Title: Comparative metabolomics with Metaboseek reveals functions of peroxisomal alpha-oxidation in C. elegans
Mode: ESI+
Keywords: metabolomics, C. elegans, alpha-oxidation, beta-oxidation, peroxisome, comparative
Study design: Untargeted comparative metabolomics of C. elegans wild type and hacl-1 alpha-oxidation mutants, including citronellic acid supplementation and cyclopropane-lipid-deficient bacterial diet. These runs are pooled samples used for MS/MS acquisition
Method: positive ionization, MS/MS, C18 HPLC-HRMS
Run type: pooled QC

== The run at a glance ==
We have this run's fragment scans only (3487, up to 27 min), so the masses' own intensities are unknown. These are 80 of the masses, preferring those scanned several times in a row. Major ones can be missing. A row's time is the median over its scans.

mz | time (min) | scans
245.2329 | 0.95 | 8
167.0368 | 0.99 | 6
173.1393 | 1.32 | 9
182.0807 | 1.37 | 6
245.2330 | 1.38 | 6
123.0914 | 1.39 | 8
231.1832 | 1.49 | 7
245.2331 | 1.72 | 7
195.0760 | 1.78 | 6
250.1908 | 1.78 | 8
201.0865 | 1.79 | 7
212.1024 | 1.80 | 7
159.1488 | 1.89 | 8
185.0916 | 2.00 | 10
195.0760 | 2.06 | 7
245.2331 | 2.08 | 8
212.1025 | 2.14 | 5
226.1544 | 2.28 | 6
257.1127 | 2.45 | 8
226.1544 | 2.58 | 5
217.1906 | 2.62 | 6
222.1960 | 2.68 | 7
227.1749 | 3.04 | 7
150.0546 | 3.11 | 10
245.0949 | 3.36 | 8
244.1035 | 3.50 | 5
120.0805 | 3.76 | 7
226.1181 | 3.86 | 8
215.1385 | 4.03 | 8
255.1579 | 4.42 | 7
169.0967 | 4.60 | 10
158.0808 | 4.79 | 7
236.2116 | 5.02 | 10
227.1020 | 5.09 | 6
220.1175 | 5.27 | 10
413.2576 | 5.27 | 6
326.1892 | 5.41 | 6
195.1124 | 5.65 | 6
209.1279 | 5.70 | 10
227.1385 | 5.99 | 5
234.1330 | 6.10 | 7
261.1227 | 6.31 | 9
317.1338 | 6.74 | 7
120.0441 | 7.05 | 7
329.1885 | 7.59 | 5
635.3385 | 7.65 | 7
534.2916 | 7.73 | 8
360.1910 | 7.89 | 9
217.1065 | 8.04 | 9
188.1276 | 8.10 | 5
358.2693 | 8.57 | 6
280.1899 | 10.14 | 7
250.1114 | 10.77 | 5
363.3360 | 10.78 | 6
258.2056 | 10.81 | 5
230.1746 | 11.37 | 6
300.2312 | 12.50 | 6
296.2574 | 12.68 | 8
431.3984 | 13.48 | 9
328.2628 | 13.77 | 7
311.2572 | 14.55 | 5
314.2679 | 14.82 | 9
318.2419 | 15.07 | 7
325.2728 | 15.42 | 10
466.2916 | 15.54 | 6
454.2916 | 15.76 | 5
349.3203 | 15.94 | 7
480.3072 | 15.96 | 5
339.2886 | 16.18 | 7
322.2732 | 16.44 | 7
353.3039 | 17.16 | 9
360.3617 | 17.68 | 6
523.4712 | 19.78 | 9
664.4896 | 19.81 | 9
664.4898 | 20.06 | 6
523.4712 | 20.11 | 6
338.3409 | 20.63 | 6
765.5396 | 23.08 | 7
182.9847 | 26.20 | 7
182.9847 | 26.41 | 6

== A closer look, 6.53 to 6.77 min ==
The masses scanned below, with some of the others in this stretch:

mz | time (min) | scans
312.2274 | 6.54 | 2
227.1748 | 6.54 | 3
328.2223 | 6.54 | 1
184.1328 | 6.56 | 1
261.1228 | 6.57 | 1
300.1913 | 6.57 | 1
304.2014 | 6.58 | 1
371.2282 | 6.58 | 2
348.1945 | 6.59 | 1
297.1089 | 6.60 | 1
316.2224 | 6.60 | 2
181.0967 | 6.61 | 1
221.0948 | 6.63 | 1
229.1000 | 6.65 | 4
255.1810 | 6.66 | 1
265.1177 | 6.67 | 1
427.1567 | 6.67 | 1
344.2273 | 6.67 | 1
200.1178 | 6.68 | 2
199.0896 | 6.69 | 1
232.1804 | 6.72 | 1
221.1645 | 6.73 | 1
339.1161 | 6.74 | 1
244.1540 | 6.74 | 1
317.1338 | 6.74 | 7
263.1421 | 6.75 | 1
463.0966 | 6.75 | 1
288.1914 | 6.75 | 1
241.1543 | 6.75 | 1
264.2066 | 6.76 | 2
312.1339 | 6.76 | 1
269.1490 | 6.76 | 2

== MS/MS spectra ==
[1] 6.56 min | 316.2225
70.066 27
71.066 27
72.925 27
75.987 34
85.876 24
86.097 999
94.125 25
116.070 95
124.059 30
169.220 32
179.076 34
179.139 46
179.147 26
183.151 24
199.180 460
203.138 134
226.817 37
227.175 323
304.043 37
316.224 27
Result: Ion C15H30N3O4+, likely [M+H]+ of C15H29N3O4; structure open. Confidence 0.98. Likely class: Polypeptides.
Fragment ions: 316.224 precursor | 227.175 C12H23N2O2+ (C3H7NO2 lost) | 203.138 C9H19N2O3+ (C6H11NO lost) | 199.180 C11H23N2O+ (C4H7NO3 lost) | 179.139 C7H19N2O3+ (C8H11NO lost) | 116.070 C5H10NO2+ | 86.097 C5H12N+
Chance of each structure for C15H29N3O4 [M+H]+: Ile-Ile-Ala, CCC(C)C(N)C(=O)NC(C(=O)NC(C)C(=O)O)C(C)CC, p=9% | Leu-Leu-Ala, CC(C)CC(N)C(=O)NC(CC(C)C)C(=O)NC(C)C(=O)O, p=6% | Ile-Leu-Ala, CCC(C)C(N)C(=O)NC(CC(C)C)C(=O)NC(C)C(=O)O, p=6% | Leu-Ile-Ala, CCC(C)C(NC(=O)C(N)CC(C)C)C(=O)NC(C)C(=O)O, p=5% | none of these, p=74%

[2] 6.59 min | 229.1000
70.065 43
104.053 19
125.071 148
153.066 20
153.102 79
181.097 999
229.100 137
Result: The ion is C10H17N2O2S+. Confidence 1.00.
Fragment ions: 229.100 precursor | 181.097 C9H13N2O2+ (CH4S lost) | 153.102 C8H13N2O+ (C2H4OS lost) | 125.071 C6H9N2O+ (C4H8OS lost) | 70.065 C4H8N+ (C6H9NO2S lost)

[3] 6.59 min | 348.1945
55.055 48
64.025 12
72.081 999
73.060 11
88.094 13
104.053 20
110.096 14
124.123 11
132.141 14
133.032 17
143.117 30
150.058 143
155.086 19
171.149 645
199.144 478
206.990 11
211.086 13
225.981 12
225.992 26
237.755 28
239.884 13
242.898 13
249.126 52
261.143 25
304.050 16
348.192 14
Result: [M+H]+ of C15H29N3O4S; a weak lead is Val-Val-Met, CSCCC(NC(=O)C(NC(=O)C(N)C(C)C)C(C)C)C(=O)O or something close to it. Confidence 0.53.
Fragment ions: 348.192 precursor | 249.126 C10H21N2O3S+ (C5H9NO lost) | 199.144 C10H19N2O2+ (C5H11NO2S lost) | 171.149 C9H19N2O+ (C6H11NO3S lost) | 150.058 C5H12NO2S+ (C10H18N2O2 lost) | 72.081 C4H10N+ | 55.055 C4H7+

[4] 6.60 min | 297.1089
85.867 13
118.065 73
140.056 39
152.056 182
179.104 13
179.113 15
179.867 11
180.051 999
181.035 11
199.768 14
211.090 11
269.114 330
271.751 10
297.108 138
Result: Neutral losses: CO to 269.114. By mass alone: 118.065 C8H8N+. Formula: undetermined. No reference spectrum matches.

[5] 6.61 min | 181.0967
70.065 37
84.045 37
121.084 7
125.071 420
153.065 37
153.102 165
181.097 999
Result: The ion is C9H13N2O2+. Possibly formed in the source. Confidence 1.00.
Fragment ions: 181.097 precursor | 153.102 C8H13N2O+ (CO lost) | 153.065 C7H9N2O2+ (C2H4 lost) | 125.071 C6H9N2O+ (C3H4O lost) | 84.045 C4H6NO+ (C5H7NO lost) | 70.065 C4H8N+ (C5H5NO2 lost)

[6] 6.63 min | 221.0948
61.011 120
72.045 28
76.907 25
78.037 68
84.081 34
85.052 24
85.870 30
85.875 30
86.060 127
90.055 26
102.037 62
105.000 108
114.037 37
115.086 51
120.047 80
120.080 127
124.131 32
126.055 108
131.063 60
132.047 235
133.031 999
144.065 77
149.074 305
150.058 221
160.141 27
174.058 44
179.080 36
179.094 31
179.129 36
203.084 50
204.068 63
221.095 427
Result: Ion C8H17N2O3S+, likely [M+H]+ of C8H16N2O3S; structure open. Confidence 0.88. Likely class: Carboxylic acids and derivatives.
Fragment ions: 221.095 precursor | 204.068 C8H14NO3S+ (NH3 lost) | 203.084 C8H15N2O2S+ (H2O lost) | 174.058 C7H12NO2S+ (CH5NO lost) | 150.058 C5H12NO2S+ (C3H5NO lost) | 149.074 C5H13N2OS+ (C3H4O2 lost) | 144.065 C6H10NO3+ (C2H7NS lost) | 133.031 C5H9O2S+ (C3H8N2O lost) | 132.047 C5H10NOS+ (C3H7NO2 lost) | 131.063 C5H11N2S+ (C3H6O3 lost) | 126.055 C6H8NO2+ | 120.080 C8H10N+ | 120.047 C4H10NOS+ (C4H7NO2 lost) | 115.086 C5H11N2O+ (C3H6O2S lost) | 105.000 C3H5O2S+ (C5H12N2O lost) | 102.037 C4H8NS+ (C4H9NO3 lost) | 86.060 C4H8NO+ (C4H9NO2S lost) | 78.037 C2H8NS+ (C6H9NO3 lost) | 61.011 C2H5S+ (C6H12N2O3 lost)
Chance of each structure for C8H16N2O3S [M+H]+: NCCC(=O)NCCSCCC(=O)O (in silico), p=16% | none of these, p=84%

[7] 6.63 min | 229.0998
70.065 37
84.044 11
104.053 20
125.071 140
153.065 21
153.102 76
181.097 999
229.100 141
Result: The ion is C10H17N2O2S+. Confidence 1.00.
Fragment ions: 229.100 precursor | 181.097 C9H13N2O2+ (CH4S lost) | 153.102 C8H13N2O+ (C2H4OS lost) | 125.071 C6H9N2O+ (C4H8OS lost)

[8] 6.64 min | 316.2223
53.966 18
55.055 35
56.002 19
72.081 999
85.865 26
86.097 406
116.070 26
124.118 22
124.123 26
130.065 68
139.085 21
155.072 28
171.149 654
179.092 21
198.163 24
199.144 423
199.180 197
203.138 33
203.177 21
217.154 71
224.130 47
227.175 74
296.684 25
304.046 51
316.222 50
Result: [M+H]+ of C15H29N3O4; a weak lead is CC(C)C(N)C(=O)NC(C(=O)NC(C(=O)O)C(C)C)C(C)C or something close to it. Confidence 0.69.
Fragment ions: 316.222 precursor | 227.175 C12H23N2O2+ (C3H7NO2 lost) | 217.154 C10H21N2O3+ (C5H9NO lost) | 199.180 C11H23N2O+ (C4H7NO3 lost) | 199.144 C10H19N2O2+ (C5H11NO2 lost) | 171.149 C9H19N2O+ (C6H11NO3 lost) | 130.065 C9H8N+ | 86.097 C5H12N+ | 72.081 C4H10N+

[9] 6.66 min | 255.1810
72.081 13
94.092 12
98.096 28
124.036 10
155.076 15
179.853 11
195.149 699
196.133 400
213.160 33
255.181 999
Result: Ion C12H23N4O2+, likely [M+H]+ of C12H22N4O2; structure open. Confidence 0.86. Likely class: Carboxylic acids and derivatives.
Fragment ions: 255.181 precursor | 213.160 C11H21N2O2+ (CH2N2 lost) | 196.133 C11H18NO2+ (CH5N3 lost) | 195.149 C11H19N2O+ (CH4N2O lost)

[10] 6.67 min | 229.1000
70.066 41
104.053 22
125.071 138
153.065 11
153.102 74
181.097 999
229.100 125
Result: The ion is C10H17N2O2S+. Confidence 1.00.
Fragment ions: 229.100 precursor | 181.097 C9H13N2O2+ (CH4S lost) | 153.102 C8H13N2O+ (C2H4OS lost) | 125.071 C6H9N2O+ (C4H8OS lost) | 70.066 C4H8N+ (C6H9NO2S lost)

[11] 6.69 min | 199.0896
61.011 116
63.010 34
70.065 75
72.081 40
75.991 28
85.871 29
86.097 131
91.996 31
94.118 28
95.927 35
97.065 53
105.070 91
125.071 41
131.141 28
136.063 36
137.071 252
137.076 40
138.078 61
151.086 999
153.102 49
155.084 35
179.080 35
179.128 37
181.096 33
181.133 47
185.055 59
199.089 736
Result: Neutral losses: CH4S to 151.086. Formula candidates: C9H15N2OS+ 0.50. Top candidate: [M+H]+ of C9H14N2OS. If C9H15N2OS+: peaks explained: 153.102 C8H13N2O+, 151.086 C8H11N2O+, 137.071 C7H9N2O+, 125.071 C6H9N2O+, 105.070 C8H9+, 97.065 C6H9O+, 86.097 C5H12N+, 72.081 C4H10N+, 70.065 C4H8N+, 61.011 C2H5S+. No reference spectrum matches.

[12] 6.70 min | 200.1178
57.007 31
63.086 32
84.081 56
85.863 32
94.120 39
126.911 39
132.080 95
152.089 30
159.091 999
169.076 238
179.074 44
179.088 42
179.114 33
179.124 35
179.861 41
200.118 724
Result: Neutral losses: CH5N to 169.076. Formula candidates: C12H14N3+ 0.86. Top candidate: [M+H]+ of C12H13N3. If C12H14N3+: assigned product ions: 169.076 C11H9N2+, 159.091 C10H11N2+, 132.080 C9H10N+, 84.081 C5H10N+. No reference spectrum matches.

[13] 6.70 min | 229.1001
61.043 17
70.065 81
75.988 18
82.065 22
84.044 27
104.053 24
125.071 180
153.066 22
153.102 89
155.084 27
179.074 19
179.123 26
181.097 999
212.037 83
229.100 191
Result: [M+H]+ of C10H16N2O2S; a weak lead is cyclo(methionylpropyl), CSCCC1NC(=O)C2CCCN2C1=O or something close to it. Confidence 0.58.
Fragment ions: 229.100 precursor | 181.097 C9H13N2O2+ (CH4S lost) | 153.102 C8H13N2O+ (C2H4OS lost) | 125.071 C6H9N2O+ (C4H8OS lost) | 70.065 C4H8N+ (C6H9NO2S lost)

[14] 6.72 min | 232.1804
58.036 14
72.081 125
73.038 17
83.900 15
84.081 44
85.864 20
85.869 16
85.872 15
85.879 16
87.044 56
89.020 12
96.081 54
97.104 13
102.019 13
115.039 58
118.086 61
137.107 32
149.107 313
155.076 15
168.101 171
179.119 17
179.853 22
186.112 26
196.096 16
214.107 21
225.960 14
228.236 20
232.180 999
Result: Best ion formula, uncertain: C14H22N3+. Confidence 0.79.
Fragment ions: 232.180 precursor | 149.107 C9H13N2+ (C5H9N lost) | 137.107 C8H13N2+ (C6H9N lost) | 96.081 C6H10N+ (C8H12N2 lost) | 84.081 C5H10N+ (C9H12N2 lost) | 72.081 C4H10N+ (C10H12N2 lost)

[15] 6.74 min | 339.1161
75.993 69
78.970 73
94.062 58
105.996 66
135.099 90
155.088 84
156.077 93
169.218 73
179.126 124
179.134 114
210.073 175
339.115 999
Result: The ion is C13H20N2NaO7+. This ion alone may not settle the call.

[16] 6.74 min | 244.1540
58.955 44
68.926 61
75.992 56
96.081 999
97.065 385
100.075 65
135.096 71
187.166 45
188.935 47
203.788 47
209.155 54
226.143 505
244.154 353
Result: Best ion formula, uncertain: C12H22NO4+. Confidence 0.82.
Fragment ions: 244.154 precursor | 226.143 C12H20NO3+ (H2O lost) | 100.075 C5H10NO+ (C7H12O3 lost) | 97.065 C6H9O+ (C6H13NO3 lost) | 96.081 C6H10N+ (C6H12O4 lost)

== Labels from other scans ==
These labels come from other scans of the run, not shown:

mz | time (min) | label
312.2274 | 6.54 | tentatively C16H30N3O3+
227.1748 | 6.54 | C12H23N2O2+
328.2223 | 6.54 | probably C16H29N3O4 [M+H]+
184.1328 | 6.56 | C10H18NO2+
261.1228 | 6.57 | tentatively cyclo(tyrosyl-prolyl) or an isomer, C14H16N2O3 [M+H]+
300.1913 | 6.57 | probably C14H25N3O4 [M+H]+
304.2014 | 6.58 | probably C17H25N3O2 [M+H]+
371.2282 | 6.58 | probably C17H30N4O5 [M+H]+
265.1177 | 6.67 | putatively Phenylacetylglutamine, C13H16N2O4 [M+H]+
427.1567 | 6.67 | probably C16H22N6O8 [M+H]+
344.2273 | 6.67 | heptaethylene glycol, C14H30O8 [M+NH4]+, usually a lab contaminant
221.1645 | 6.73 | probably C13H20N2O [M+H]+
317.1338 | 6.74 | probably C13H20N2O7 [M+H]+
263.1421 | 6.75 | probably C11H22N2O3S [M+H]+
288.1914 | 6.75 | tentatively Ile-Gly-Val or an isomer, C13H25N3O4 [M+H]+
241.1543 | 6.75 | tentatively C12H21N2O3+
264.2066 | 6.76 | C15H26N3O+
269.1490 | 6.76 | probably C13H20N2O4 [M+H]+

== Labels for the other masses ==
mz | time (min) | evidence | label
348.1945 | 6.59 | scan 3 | tentatively Val-Val-Met or an isomer, C15H29N3O4S [M+H]+
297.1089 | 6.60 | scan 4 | unknown
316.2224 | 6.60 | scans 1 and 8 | tentatively CC(C)C(N)C(=O)NC(C(=O)NC(C(=O)O)C(C)C)C(C)C or an isomer, C15H29N3O4 [M+H]+
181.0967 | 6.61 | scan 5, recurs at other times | C9H13N2O2+ (perhaps background, or a peak's tail)
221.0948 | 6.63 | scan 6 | probably C8H16N2O3S [M+H]+
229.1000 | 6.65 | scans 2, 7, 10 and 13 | tentatively cyclo(methionylpropyl) or an isomer, C10H16N2O2S [M+H]+
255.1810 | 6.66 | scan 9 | probably C12H22N4O2 [M+H]+
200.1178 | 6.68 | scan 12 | unknown
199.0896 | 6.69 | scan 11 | unknown
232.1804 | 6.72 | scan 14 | tentatively C14H22N3+
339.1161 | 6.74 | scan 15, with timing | probably [M+Na]+ of the molecule that gives 317.1338 (C13H20N2O7)
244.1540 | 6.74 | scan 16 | tentatively C12H22NO4+
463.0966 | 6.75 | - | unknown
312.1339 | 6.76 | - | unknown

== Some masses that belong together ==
- At 6.74 min, 2 masses probably come from one molecule, C13H20N2O7: 317.1338 [M+H]+ and 339.1161 [M+Na]+.